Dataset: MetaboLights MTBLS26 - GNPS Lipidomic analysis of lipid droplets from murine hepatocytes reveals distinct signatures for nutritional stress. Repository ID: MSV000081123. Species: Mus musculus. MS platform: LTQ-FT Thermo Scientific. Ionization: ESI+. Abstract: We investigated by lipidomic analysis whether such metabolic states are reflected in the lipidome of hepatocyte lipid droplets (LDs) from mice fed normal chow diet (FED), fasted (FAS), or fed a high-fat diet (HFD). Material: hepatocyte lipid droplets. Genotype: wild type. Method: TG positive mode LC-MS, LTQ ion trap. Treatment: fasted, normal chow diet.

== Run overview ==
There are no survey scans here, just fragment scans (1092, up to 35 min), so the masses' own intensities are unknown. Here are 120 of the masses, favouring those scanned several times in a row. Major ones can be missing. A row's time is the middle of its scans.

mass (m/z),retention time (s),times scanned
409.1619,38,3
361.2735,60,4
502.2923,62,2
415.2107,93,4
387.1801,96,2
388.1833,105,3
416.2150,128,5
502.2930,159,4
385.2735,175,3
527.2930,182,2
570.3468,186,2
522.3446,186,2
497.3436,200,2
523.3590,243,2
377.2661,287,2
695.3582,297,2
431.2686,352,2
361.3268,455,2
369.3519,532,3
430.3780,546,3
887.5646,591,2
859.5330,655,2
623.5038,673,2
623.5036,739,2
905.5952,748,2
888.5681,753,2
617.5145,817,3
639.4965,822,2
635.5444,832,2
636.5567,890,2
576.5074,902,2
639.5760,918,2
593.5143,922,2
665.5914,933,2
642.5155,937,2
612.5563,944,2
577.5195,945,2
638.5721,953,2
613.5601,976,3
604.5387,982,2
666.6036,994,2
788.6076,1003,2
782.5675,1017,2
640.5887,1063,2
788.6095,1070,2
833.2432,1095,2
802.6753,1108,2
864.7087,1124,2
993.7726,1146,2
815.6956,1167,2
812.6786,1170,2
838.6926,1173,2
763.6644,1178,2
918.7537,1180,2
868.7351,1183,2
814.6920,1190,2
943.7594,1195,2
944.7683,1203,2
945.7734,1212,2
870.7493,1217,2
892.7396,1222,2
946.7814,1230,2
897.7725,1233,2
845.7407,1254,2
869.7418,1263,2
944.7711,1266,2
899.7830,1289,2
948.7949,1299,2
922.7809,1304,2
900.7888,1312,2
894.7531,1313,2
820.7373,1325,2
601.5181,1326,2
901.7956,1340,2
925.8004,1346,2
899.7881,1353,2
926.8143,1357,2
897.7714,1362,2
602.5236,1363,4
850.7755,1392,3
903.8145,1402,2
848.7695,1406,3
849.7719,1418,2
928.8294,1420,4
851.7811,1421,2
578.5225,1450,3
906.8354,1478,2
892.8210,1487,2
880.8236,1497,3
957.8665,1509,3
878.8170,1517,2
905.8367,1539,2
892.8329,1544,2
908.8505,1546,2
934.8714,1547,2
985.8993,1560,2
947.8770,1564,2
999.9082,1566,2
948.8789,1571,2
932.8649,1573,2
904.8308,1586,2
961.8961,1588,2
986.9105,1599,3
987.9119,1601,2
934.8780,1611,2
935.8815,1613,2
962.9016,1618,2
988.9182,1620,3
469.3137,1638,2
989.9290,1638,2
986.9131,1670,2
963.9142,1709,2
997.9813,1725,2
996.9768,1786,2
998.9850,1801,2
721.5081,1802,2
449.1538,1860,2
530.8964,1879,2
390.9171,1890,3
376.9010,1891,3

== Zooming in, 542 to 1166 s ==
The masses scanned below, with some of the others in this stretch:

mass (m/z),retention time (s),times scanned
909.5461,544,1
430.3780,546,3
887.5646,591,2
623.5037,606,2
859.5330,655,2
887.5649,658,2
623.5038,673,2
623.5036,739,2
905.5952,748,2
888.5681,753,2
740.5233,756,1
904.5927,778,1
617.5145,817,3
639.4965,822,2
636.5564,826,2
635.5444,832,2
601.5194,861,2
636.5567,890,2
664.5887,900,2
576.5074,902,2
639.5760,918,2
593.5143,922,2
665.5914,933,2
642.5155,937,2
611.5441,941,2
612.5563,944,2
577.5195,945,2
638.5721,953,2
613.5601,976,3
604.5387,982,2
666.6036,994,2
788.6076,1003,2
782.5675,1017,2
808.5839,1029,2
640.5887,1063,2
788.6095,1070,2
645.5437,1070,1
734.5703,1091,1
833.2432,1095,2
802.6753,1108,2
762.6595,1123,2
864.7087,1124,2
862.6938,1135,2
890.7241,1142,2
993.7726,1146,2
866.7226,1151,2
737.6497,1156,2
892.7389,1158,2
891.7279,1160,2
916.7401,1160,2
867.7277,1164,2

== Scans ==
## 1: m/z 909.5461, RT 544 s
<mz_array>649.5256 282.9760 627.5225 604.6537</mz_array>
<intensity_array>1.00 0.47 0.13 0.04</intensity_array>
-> Tentative composition C49H82O13P+. Confidence 0.55.

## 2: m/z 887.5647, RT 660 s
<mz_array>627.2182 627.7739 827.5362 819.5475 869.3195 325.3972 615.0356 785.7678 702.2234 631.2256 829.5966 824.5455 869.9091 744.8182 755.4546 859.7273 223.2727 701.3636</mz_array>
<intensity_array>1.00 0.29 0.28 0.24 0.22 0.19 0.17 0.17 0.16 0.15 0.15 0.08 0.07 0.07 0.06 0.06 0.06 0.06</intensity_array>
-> Tentative composition C47H84O13P+. Another ion of the same compound would help confirm this. Some main peaks are unassigned, so the spectrum may be mixed.

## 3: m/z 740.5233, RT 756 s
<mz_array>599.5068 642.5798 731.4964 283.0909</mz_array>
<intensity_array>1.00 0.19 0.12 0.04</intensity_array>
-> Ion formula C41H75NO8P+; adduct and structure open. Confidence 0.93. Likely class: Glycerophospholipids.
Assigned peaks: m/z 599.5068 C39H67O4+ (C2H8NO4P lost)

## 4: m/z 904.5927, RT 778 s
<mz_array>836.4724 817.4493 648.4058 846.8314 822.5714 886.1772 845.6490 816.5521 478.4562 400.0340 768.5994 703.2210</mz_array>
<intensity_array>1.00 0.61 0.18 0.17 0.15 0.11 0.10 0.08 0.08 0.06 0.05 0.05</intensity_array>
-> Tentative composition C47H87NO13P+. Some main peaks are unassigned, so the spectrum may be mixed.

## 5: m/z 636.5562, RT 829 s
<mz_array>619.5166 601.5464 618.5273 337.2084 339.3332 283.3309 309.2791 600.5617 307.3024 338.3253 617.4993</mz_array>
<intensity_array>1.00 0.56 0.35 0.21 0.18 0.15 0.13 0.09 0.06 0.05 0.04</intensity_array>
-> Tentative composition C39H74NO5+. A better scan would help confirm this.

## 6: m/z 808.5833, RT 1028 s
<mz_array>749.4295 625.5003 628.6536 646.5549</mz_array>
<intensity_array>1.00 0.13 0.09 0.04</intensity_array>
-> Tentative composition C46H83NO8P+. Some main peaks are unassigned, so the spectrum may be mixed.

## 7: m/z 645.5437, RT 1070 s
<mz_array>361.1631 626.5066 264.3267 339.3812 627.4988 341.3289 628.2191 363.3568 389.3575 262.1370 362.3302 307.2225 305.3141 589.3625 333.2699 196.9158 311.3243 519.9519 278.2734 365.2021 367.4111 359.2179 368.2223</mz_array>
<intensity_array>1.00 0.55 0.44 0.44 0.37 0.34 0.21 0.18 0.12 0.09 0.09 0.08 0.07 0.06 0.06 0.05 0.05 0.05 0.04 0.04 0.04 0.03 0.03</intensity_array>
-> Tentative composition C41H73O5+. Another ion of the same compound would help confirm this. Some main peaks are unassigned, so the spectrum may be mixed.

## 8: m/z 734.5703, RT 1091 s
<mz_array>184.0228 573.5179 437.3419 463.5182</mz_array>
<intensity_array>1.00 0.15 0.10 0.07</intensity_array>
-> Tentative composition C40H81NO8P+. A better scan would help confirm this. Confidence 0.77.
Assigned peaks: m/z 184.0228 C7H6NO5+; m/z 437.3419 C23H50O5P+

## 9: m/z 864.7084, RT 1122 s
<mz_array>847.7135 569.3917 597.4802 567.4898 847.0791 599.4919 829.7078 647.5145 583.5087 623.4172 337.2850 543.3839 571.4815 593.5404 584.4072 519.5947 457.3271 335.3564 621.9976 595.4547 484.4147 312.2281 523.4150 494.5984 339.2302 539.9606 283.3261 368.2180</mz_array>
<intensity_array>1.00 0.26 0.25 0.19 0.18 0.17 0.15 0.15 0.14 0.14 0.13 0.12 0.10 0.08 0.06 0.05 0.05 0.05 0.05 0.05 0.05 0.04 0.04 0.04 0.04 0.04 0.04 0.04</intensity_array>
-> Tentative composition C55H94NO6+. Some main peaks are unassigned, so the spectrum may be mixed.

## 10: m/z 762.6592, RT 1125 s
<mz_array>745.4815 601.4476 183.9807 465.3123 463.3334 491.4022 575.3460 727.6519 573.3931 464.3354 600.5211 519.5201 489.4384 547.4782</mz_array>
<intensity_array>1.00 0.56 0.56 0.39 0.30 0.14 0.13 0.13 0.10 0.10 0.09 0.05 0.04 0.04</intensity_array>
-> Tentative composition C47H88NO6+. Some main peaks are unassigned, so the spectrum may be mixed.

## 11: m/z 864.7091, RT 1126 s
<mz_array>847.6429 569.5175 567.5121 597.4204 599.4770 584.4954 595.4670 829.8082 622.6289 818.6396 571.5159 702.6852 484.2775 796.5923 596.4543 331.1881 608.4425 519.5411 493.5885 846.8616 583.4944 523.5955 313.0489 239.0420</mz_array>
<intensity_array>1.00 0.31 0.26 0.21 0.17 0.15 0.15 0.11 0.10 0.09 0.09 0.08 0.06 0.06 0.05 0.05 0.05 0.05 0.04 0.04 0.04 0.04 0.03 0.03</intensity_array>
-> Tentative composition C55H94NO6+.

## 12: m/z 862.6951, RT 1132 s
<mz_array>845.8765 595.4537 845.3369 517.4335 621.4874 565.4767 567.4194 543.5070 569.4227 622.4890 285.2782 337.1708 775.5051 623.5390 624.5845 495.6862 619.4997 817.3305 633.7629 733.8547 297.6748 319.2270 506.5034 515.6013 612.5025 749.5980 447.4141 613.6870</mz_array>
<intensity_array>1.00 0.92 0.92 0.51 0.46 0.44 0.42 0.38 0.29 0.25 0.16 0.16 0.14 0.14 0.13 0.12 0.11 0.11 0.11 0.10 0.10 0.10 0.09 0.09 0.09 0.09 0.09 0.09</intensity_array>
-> Tentative composition C55H92NO6+. Some main peaks are unassigned, so the spectrum may be mixed.

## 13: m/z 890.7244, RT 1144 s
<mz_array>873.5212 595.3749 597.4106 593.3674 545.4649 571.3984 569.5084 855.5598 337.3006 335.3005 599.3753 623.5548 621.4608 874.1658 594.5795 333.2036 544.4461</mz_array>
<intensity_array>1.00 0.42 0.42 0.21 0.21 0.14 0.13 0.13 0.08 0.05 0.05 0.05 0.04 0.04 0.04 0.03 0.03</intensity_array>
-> Tentative composition C57H96NO6+. Some main peaks are unassigned, so the spectrum may be mixed.

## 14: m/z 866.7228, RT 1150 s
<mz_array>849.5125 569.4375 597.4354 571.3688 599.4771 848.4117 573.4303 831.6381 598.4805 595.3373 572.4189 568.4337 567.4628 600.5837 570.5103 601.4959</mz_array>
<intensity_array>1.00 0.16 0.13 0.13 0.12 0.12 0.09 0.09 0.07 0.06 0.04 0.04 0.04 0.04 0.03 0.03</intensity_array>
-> Tentative composition C55H96NO6+. A better scan would help confirm this. Some main peaks are unassigned, so the spectrum may be mixed.

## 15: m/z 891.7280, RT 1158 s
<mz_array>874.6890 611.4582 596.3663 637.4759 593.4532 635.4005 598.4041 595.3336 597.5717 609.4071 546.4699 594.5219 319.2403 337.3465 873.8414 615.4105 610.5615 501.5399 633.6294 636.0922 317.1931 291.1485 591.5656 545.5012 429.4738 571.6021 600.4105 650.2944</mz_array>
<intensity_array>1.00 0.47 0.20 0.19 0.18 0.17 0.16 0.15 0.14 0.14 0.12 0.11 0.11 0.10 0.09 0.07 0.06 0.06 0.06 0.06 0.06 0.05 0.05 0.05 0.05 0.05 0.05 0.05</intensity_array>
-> Tentative composition C57H96NO6+. The selected precursor is its M+1 isotope peak. Confidence 0.61.

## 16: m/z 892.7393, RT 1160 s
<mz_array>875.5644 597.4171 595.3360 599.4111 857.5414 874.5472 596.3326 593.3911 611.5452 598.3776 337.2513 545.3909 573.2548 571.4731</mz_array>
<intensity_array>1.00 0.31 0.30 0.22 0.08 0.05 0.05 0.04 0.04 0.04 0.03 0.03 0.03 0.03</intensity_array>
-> Tentative composition C57H98NO6+. Some main peaks are unassigned, so the spectrum may be mixed.

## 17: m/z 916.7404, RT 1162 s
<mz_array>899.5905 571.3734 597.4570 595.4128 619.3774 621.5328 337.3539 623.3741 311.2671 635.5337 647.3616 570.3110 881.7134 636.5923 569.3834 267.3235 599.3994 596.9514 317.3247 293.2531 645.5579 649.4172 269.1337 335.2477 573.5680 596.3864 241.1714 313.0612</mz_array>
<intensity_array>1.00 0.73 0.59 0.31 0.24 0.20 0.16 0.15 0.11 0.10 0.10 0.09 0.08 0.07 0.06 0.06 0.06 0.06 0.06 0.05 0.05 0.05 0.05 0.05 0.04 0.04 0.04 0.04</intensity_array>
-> Tentative composition C59H98NO6+. A better scan would help confirm this. Some main peaks are unassigned, so the spectrum may be mixed.

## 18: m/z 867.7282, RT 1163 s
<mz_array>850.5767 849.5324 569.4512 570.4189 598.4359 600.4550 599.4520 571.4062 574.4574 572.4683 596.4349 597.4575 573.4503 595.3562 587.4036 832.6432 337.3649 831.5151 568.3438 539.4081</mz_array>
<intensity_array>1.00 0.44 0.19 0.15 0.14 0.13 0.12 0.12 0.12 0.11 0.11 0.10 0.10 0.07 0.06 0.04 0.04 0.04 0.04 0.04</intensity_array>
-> Tentative composition C55H96NO6+. The selected precursor is its M+1 isotope peak.

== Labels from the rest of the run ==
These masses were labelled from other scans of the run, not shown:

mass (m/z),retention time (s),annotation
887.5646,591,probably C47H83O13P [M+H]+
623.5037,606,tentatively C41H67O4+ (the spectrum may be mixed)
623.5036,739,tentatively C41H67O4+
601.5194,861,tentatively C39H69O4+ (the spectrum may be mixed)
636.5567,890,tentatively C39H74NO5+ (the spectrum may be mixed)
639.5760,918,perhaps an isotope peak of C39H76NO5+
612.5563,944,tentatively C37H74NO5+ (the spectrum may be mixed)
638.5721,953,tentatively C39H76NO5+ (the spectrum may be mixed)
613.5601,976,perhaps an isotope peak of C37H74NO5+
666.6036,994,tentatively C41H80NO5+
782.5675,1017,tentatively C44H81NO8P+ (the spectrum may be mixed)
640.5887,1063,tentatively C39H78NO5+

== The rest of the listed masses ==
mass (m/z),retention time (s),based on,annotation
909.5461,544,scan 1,tentatively C49H82O13P+
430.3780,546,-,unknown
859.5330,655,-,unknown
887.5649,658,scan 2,tentatively C47H84O13P+ (the spectrum may be mixed)
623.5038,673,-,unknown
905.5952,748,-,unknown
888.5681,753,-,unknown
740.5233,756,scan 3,C41H75NO8P+
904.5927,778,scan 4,tentatively C47H87NO13P+ (the spectrum may be mixed)
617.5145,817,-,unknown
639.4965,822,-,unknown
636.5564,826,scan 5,tentatively C39H74NO5+
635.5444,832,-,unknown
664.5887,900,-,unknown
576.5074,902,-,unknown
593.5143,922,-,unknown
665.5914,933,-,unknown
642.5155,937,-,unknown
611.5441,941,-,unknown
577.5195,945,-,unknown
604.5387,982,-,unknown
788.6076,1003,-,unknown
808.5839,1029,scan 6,tentatively C46H83NO8P+ (the spectrum may be mixed)
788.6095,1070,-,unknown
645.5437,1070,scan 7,tentatively C41H73O5+ (the spectrum may be mixed)
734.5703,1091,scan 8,tentatively C40H81NO8P+
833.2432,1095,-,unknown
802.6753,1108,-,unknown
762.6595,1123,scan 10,tentatively C47H88NO6+ (the spectrum may be mixed)
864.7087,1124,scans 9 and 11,tentatively C55H94NO6+ (the spectrum may be mixed)
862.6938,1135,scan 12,tentatively C55H92NO6+ (the spectrum may be mixed)
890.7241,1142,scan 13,tentatively C57H96NO6+ (the spectrum may be mixed)
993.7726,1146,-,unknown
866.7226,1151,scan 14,tentatively C55H96NO6+ (the spectrum may be mixed)
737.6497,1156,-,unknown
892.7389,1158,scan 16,tentatively C57H98NO6+ (the spectrum may be mixed)
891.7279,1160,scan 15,perhaps an isotope peak of C57H96NO6+
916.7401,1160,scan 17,tentatively C59H98NO6+ (the spectrum may be mixed)
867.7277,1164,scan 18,perhaps an isotope peak of C55H96NO6+